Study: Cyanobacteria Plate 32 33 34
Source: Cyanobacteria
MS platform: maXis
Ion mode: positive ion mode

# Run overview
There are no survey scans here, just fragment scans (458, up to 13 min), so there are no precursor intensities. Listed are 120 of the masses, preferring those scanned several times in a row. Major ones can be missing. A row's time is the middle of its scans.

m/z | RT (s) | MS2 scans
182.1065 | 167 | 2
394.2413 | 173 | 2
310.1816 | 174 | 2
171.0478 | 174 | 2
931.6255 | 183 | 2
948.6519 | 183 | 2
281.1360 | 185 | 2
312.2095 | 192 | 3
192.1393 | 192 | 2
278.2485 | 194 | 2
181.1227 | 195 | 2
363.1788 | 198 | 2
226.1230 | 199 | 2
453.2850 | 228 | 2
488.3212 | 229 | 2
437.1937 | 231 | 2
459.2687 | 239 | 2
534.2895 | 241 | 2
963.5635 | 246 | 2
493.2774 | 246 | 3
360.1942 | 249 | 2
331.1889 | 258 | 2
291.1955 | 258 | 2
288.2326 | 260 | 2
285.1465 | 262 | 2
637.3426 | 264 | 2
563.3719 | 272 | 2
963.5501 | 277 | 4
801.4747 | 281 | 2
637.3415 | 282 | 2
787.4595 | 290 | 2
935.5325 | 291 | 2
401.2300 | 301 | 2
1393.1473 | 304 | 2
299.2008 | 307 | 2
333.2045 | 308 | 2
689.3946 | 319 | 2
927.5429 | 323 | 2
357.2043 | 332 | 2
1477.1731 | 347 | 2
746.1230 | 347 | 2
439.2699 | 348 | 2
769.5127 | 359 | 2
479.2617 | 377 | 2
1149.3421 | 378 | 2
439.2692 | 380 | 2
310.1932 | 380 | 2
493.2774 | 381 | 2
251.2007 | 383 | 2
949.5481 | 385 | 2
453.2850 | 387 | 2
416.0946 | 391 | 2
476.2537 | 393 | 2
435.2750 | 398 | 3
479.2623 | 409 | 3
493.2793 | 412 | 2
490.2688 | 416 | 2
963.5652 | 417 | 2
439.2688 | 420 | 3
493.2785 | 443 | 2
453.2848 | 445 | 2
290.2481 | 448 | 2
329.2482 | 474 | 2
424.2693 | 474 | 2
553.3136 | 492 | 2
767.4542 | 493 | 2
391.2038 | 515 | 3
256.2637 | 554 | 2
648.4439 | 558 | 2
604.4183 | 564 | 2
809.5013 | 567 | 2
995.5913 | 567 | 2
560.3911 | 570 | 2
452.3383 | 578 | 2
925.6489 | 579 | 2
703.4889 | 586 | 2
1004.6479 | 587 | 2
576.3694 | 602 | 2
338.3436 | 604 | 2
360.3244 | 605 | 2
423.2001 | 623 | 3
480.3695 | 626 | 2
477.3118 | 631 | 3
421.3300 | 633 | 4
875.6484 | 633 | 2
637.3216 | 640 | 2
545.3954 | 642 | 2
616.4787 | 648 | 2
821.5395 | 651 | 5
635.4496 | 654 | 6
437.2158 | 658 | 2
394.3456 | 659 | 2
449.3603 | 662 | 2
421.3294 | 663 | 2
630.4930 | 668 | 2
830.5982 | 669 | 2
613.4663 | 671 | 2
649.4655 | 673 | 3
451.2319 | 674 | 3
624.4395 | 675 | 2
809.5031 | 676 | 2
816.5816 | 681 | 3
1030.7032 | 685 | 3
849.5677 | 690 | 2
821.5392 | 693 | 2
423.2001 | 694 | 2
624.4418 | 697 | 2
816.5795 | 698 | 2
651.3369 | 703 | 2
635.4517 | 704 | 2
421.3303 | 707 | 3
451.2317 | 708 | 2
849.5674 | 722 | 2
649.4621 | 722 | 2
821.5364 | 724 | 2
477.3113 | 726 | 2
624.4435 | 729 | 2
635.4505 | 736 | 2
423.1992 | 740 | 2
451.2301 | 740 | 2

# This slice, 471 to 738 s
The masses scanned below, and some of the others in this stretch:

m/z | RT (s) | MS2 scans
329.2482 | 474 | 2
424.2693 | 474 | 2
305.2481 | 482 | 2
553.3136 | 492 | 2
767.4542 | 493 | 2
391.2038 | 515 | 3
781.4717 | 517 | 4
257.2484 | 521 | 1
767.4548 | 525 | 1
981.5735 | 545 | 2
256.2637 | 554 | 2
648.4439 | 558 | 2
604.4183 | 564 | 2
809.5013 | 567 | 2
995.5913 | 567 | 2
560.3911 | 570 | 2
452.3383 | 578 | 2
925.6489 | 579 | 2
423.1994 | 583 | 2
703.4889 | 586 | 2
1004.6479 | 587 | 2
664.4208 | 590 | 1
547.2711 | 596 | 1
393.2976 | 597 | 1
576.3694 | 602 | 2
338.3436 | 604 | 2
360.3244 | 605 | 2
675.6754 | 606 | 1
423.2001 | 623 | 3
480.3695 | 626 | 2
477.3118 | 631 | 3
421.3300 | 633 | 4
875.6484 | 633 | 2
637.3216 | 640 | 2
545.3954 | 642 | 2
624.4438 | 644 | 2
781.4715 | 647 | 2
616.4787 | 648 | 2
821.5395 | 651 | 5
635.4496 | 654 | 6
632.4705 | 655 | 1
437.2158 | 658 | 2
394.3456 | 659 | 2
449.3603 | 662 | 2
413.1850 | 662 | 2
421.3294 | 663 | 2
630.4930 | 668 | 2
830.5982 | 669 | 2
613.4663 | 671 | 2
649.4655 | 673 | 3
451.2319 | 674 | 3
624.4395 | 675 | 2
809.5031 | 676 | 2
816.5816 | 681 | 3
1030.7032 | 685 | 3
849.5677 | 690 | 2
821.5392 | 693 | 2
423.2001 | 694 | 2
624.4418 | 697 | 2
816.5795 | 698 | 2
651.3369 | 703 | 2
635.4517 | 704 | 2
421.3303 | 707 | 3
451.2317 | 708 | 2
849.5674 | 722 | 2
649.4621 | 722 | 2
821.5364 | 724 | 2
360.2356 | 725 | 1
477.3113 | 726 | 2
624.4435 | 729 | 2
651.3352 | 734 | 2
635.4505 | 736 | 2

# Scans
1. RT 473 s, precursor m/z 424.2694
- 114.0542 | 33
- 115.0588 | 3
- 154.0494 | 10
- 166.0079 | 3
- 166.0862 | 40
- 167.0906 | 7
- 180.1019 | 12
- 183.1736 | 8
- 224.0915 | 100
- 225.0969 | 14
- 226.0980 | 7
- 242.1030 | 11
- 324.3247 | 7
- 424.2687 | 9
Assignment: Ranked ion formulas (unconfirmed): C23H38NO6+ 0.71. Assuming C23H38NO6+: fragment formulas: 242.1030 C11H16NO5+, 224.0915 C11H14NO4+, 183.1736 C12H23O+, 180.1019 C10H14NO2+, 166.0862 C9H12NO2+, 154.0494 C7H8NO3+.

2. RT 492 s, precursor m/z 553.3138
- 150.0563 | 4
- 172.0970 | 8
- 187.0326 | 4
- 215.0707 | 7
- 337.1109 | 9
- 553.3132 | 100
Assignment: The ion is C31H46NaO7+. Another ion of the same compound would help confirm this.

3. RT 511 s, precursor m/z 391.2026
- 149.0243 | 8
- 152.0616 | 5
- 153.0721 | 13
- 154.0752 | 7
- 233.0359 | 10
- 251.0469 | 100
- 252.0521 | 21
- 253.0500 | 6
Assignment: Likely Isodecyl diphenyl phosphate, CC(C)CCCCCCCOP(=O)(Oc1ccccc1)Oc1ccccc1 or a close isomer (C22H31O4P, [M+H]+). Estimated probability 0.77.
Structure candidates for C22H31O4P [M+H]+, most likely first:
0.44 Isodecyl diphenyl phosphate, CC(C)CCCCCCCOP(=O)(Oc1ccccc1)Oc1ccccc1
0.05 decyl diphenyl phosphate, CCCCCCCCCCOP(=O)(Oc1ccccc1)Oc1ccccc1
0.51 none of these
Peak formulas, by exact mass:
233.0359 C12H10O3P+
251.0469 C12H12O4P+

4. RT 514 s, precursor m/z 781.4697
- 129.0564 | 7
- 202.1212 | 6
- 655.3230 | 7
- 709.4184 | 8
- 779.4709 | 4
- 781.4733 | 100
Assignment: Best ion formula, uncertain: C40H70NaO13+. Another ion of the same compound would help confirm this.

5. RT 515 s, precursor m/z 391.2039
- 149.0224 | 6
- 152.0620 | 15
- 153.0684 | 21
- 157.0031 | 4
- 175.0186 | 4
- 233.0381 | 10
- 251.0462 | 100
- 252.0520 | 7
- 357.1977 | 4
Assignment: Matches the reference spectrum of Isodecyl diphenyl phosphate. Formula C22H31O4P, ion [M+H]+, structure CC(C)CCCCCCCOP(=O)(Oc1ccccc1)Oc1ccccc1.
Peak formulas, by exact mass:
152.0620 C12H8+•
153.0684 C5H14O3P+
251.0462 C12H12O4P+

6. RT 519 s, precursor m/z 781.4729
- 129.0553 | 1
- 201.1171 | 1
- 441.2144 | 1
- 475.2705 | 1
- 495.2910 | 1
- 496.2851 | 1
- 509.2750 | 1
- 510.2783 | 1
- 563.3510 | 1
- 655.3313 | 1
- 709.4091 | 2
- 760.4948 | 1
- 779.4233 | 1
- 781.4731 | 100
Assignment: Best ion formula, uncertain: C40H70NaO13+. Another ion of the same compound would help confirm this. Estimated probability 0.71.
Peak formulas, by exact mass:
129.0553 C6H9O3+
441.2144 C22H33O9+
495.2910 C25H44NaO8+
510.2783 C25H43NaO9+•
655.3313 C31H52NaO13+
709.4091 C36H62NaO12+
781.4731 C40H70NaO13+ precursor

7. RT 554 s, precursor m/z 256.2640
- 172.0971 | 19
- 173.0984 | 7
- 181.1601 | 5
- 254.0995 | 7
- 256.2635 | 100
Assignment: Best ion formula, uncertain: C16H34NO+.

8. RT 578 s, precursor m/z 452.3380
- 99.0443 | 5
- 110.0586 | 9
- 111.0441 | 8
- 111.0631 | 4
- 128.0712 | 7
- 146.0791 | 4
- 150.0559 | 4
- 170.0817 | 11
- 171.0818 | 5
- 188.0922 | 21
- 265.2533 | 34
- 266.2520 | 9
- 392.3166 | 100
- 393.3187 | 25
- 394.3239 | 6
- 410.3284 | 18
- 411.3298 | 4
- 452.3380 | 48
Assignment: Best ion formula, uncertain: C26H46NO5+. Estimated probability 0.90.
Peak formulas, by exact mass:
99.0443 C5H7O2+
111.0441 C6H7O2+
128.0712 C6H10NO2+
170.0817 C8H12NO3+
188.0922 C8H14NO4+
265.2533 C18H33O+
392.3166 C24H42NO3+
410.3284 C24H44NO4+
452.3380 C26H46NO5+ precursor

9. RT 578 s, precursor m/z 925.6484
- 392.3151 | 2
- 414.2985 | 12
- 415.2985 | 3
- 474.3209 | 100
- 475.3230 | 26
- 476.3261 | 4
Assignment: Best ion formula, uncertain: C52H90N2NaO10+. Estimated probability 0.75.

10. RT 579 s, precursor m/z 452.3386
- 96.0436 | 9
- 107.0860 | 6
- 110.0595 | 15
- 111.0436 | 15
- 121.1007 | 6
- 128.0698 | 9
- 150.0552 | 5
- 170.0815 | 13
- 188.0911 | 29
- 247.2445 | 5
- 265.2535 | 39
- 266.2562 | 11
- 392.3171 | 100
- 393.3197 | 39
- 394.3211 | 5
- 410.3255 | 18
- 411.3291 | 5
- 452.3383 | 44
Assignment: Best ion formula, uncertain: C26H46NO5+. Estimated probability 0.90.
Peak formulas, by exact mass:
96.0436 C5H6NO+
107.0860 C8H11+
110.0595 C6H8NO+
111.0436 C6H7O2+
121.1007 C9H13+
128.0698 C6H10NO2+
150.0552 C8H8NO2+
170.0815 C8H12NO3+
188.0911 C8H14NO4+
265.2535 C18H33O+
392.3171 C24H42NO3+
410.3255 C24H44NO4+
452.3383 C26H46NO5+ precursor

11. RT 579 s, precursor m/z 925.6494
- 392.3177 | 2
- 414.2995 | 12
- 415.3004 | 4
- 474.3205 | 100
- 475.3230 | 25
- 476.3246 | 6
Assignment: Best ion formula, uncertain: C52H90N2NaO10+. Estimated probability 0.75.

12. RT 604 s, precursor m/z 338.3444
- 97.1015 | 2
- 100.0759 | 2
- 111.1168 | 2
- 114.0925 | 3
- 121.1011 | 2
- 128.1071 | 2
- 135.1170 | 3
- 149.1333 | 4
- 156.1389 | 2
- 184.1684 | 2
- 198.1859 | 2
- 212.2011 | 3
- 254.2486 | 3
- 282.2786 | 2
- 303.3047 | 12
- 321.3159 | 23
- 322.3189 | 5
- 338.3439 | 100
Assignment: Best ion formula, uncertain: C22H44NO+. This scan alone may not settle the call. Estimated probability 0.90.
Peak formulas, by exact mass:
97.1015 C7H13+
100.0759 C5H10NO+
111.1168 C8H15+
121.1011 C9H13+
128.1071 C7H14NO+
135.1170 C10H15+
149.1333 C11H17+
156.1389 C9H18NO+
184.1684 C11H22NO+
198.1859 C12H24NO+
212.2011 C13H26NO+
254.2486 C16H32NO+
282.2786 C18H36NO+
303.3047 C22H39+
321.3159 C22H41O+
338.3439 C22H44NO+ precursor

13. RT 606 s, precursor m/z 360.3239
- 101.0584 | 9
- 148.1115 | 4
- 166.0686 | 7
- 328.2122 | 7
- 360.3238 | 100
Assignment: The ion is C22H43NNaO+. Another ion of the same compound would help confirm this.

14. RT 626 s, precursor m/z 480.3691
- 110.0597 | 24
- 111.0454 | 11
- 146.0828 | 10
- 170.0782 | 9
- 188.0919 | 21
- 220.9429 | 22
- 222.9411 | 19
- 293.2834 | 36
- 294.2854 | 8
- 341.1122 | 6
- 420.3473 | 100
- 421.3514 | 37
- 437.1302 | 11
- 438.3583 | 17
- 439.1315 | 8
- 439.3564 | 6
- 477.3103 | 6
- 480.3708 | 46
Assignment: Neutral losses: C2H2O to 438.3583, C2H4O2 to 420.3473.

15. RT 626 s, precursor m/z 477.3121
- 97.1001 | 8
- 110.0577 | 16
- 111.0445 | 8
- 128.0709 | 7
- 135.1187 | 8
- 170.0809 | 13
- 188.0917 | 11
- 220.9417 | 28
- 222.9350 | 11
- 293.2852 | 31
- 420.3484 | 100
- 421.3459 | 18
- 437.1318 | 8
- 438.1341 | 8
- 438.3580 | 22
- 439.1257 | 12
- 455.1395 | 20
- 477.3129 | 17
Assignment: Best ion formula, uncertain: C26H47NaO4P+. This scan alone may not settle the call. Much of the strong signal is not assigned to this ion.

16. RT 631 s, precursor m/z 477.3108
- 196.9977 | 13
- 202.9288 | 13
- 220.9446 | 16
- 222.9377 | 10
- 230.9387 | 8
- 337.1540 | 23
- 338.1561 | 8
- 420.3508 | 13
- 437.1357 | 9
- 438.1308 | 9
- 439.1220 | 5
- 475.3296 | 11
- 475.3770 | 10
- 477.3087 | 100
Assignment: The ion is C26H47NaO4P+. This scan alone may not settle the call.

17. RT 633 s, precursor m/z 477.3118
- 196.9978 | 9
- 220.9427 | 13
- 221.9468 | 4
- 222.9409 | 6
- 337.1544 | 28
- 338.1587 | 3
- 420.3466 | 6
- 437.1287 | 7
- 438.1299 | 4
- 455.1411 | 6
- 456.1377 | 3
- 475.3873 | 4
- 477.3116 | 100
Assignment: Ion C26H47NaO4P+, likely [M+Na]+ of C26H47O4P; structure open.

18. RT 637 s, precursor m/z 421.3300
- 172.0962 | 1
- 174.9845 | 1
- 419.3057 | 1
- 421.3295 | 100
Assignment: Best ion formula, uncertain: C24H46NaO4+.

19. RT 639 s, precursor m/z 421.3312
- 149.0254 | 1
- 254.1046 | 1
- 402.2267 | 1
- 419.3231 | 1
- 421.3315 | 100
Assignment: Best ion formula, uncertain: C26H45O4+.

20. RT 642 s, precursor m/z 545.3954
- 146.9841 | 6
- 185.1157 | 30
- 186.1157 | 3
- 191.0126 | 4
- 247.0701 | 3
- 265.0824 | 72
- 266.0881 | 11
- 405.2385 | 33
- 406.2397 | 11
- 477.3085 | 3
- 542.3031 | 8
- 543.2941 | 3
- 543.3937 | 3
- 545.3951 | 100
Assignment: Ranked ion formulas (unconfirmed): C28H59NaO6P+ 0.22.

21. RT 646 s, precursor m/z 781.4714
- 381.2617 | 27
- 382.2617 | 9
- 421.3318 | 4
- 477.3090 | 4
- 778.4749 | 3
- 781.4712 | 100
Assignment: Best ion formula, uncertain: C40H70NaO13+. Estimated probability 0.51.
Peak formulas, by exact mass:
421.3318 C26H45O4+
781.4712 C40H70NaO13+ precursor

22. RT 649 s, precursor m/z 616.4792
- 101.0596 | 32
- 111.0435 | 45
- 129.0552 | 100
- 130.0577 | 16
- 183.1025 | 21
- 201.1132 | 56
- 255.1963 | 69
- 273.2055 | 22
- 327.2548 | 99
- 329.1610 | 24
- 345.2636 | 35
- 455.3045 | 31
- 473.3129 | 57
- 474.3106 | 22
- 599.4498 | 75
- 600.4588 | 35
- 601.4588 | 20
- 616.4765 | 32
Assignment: The ion is C34H66NO8+. Estimated probability 0.99. Likely class: Fatty Acyls.
Peak formulas, by exact mass:
101.0596 C5H9O2+
111.0435 C6H7O2+
129.0552 C6H9O3+
183.1025 C10H15O3+
201.1132 C10H17O4+
255.1963 C15H27O3+
273.2055 C15H29O4+
329.1610 C16H25O7+
345.2636 C19H37O5+
473.3129 C25H45O8+
599.4498 C34H63O8+
616.4765 C34H66NO8+ precursor

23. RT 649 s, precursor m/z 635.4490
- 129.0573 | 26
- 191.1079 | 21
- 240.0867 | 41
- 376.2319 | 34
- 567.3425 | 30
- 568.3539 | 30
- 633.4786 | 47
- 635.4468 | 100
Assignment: Best ion formula, uncertain: C35H64NaO8+. This scan alone may not settle the call. Much of the strong signal is not assigned to this ion.

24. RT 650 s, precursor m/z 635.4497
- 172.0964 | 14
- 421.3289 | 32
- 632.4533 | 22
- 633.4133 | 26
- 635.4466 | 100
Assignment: The ion is C35H64NaO8+. This scan alone may not settle the call.

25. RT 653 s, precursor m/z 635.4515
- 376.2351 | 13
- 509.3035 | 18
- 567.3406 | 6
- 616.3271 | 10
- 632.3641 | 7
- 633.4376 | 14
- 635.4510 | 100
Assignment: Best ion formula, uncertain: C35H64NaO8+. This scan alone may not settle the call.

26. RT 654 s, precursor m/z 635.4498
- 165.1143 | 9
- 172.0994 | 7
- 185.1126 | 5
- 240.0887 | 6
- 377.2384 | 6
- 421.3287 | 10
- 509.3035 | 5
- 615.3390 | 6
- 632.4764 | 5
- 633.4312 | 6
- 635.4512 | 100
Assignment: The ion is C35H64NaO8+. This scan alone may not settle the call.

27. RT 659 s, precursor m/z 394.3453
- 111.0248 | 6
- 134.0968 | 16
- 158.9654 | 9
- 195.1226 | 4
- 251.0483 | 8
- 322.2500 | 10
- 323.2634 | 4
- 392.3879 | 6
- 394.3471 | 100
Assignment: The ion is C28H44N+. This scan alone may not settle the call.

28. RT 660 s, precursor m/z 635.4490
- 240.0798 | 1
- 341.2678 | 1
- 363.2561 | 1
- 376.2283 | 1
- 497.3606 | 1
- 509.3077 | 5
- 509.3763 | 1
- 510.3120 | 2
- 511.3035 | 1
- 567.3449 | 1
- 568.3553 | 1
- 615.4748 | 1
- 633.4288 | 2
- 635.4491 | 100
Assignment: The ion is C35H64NaO8+. This scan alone may not settle the call.

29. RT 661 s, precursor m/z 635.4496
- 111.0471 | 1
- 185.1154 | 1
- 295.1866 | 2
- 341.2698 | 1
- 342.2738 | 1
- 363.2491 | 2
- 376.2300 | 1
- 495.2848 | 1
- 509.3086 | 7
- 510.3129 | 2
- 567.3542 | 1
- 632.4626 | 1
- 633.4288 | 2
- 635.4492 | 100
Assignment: Ion C35H64NaO8+, likely [M+Na]+ of C35H64O8; structure open. Estimated probability 0.97.
Peak formulas, by exact mass:
185.1154 C8H18NaO3+
295.1866 C15H28NaO4+
341.2698 C20H37O4+
363.2491 C20H36NaO4+
509.3086 C26H46NaO8+
635.4492 C35H64NaO8+ precursor

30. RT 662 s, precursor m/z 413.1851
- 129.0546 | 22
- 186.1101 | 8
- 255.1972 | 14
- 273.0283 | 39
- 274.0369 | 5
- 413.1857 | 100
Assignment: Tentatively Isodecyl diphenyl phosphate, CC(C)CCCCCCCOP(=O)(Oc1ccccc1)Oc1ccccc1 (C22H31O4P, [M+Na]+).

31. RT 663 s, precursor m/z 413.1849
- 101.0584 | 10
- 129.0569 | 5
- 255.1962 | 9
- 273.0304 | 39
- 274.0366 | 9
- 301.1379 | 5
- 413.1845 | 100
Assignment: Tentatively Isodecyl diphenyl phosphate, CC(C)CCCCCCCOP(=O)(Oc1ccccc1)Oc1ccccc1 (C22H31O4P, [M+Na]+). Estimated probability 0.57.
Structure candidates for C22H31O4P [M+Na]+, most likely first:
0.57 Isodecyl diphenyl phosphate, CC(C)CCCCCCCOP(=O)(Oc1ccccc1)Oc1ccccc1
0.09 decyl diphenyl phosphate, CCCCCCCCCCOP(=O)(Oc1ccccc1)Oc1ccccc1
0.34 none of these
Peak formulas, by exact mass:
273.0304 C12H11NaO4P+
413.1845 C22H31NaO4P+ precursor

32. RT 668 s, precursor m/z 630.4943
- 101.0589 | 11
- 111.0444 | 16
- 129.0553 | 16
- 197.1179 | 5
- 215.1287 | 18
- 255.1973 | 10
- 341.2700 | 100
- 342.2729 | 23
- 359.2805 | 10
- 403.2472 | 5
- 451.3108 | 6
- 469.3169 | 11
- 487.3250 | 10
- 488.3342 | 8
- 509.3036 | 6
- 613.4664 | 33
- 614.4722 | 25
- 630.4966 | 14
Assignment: Ion C35H68NO8+, likely [M+NH4]+ of C35H64O8; structure open. Estimated probability 0.92.
Peak formulas, by exact mass:
101.0589 C5H9O2+
111.0444 C6H7O2+
129.0553 C6H9O3+
197.1179 C11H17O3+
215.1287 C11H19O4+
255.1973 C18H25N+•
341.2700 C20H37O4+
359.2805 C20H39O5+
487.3250 C26H47O8+
613.4664 C35H65O8+
630.4966 C35H68NO8+ precursor

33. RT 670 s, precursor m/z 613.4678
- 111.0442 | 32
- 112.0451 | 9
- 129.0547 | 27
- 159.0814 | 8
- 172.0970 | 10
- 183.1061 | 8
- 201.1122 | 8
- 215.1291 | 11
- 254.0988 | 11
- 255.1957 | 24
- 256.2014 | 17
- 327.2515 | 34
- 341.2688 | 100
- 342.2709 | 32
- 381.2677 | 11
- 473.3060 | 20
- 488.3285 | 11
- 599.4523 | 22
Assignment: Comes out with scan 32, and the two masses fit one molecule, C35H64O8, as [M+NH4]+ there and [M+H]+ here. The ion is then C35H65O8+.
Peak formulas, by exact mass:
111.0442 C6H7O2+
129.0547 C6H9O3+
159.0814 C11H11O+
201.1122 C10H17O4+
215.1291 C11H19O4+
255.1957 C15H27O3+
327.2515 C19H35O4+
341.2688 C20H37O4+
599.4523 C34H63O8+

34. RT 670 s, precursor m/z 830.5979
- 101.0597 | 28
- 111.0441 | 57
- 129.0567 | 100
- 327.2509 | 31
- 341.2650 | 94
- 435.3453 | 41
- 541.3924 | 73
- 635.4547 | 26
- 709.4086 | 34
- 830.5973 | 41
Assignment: Best ion formula, uncertain: C45H84NO12+. This scan alone may not settle the call. Estimated probability 0.72.
Peak formulas, by exact mass:
101.0597 C5H9O2+
111.0441 C6H7O2+
327.2509 C19H35O4+
435.3453 C27H47O4+
541.3924 C27H57O10+
830.5973 C45H84NO12+ precursor

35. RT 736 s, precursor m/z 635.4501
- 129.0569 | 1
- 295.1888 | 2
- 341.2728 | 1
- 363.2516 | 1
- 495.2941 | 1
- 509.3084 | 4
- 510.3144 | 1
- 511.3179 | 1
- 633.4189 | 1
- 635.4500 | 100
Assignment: Ion C35H64NaO8+, likely [M+Na]+ of C35H64O8; structure open. Estimated probability 0.95. Likely class: Fatty Acyls.
Peak formulas, by exact mass:
495.2941 C25H44NaO8+
509.3084 C26H46NaO8+
635.4500 C35H64NaO8+ precursor

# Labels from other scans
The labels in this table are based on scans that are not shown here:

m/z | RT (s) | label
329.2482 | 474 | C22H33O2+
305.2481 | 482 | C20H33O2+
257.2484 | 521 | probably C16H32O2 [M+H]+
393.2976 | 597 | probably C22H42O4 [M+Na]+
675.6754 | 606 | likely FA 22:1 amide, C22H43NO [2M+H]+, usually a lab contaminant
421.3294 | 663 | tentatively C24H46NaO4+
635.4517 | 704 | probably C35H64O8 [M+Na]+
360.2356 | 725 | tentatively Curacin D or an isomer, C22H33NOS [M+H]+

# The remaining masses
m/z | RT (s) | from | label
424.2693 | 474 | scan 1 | unknown
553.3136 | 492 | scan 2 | probably C31H46NaO7+
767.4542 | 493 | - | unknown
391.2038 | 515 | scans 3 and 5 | likely Isodecyl diphenyl phosphate or an isomer, C22H31O4P [M+H]+, usually a lab contaminant
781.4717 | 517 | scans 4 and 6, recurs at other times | tentatively C40H70NaO13+ (perhaps background, or a peak's tail)
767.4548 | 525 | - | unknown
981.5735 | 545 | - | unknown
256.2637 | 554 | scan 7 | tentatively C16H34NO+
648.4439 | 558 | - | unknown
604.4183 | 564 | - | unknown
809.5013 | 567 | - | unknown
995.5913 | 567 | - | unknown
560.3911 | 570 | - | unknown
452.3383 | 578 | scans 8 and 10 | tentatively C26H46NO5+
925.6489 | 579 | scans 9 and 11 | tentatively C52H90N2NaO10+
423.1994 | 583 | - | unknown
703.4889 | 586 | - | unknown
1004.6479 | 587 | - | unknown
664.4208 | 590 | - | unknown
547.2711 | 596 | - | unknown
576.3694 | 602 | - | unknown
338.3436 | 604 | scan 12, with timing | probably [M+H]+ of the molecule that gives 675.6754 (likely FA 22:1 amide), usually a lab contaminant
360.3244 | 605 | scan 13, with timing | probably [M+Na]+ of the molecule that gives 675.6754 (likely FA 22:1 amide), usually a lab contaminant
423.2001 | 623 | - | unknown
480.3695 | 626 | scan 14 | unknown
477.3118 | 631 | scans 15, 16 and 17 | probably C26H47O4P [M+Na]+
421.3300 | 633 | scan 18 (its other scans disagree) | tentatively C24H46NaO4+
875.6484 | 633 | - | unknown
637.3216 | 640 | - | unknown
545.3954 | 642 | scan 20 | unknown
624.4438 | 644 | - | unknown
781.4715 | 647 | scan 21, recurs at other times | tentatively C40H70NaO13+ (perhaps background, or a peak's tail)
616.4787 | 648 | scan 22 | C34H66NO8+
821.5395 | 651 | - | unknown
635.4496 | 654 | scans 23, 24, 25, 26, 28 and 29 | probably C35H64O8 [M+Na]+
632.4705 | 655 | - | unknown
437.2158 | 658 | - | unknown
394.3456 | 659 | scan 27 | probably C28H44N+
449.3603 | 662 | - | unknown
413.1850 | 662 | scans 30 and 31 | tentatively Isodecyl diphenyl phosphate, C22H31O4P [M+Na]+, usually a lab contaminant
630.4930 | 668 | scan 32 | probably C35H64O8 [M+NH4]+
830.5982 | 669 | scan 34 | tentatively C45H84NO12+
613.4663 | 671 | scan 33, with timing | probably [M+H]+ of the molecule that gives 630.4930 (C35H64O8)
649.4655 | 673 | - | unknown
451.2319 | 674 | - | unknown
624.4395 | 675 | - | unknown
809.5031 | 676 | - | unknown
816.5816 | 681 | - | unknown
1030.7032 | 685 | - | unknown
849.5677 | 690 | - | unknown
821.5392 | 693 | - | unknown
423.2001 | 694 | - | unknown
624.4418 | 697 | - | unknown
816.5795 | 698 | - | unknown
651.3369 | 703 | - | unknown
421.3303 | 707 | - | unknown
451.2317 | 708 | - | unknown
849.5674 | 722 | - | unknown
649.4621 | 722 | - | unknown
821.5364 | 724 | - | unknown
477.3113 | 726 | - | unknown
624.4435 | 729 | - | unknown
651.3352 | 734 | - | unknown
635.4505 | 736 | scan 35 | probably C35H64O8 [M+Na]+

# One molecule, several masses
- At 606 s, 3 masses probably come from one molecule, likely FA 22:1 amide (C22H43NO), usually a lab contaminant: 675.6754 [2M+H]+, 338.3436 [M+H]+ and 360.3244 [M+Na]+.
- At 668 s, 2 masses probably come from one molecule, C35H64O8: 630.4930 [M+NH4]+ and 613.4663 [M+H]+.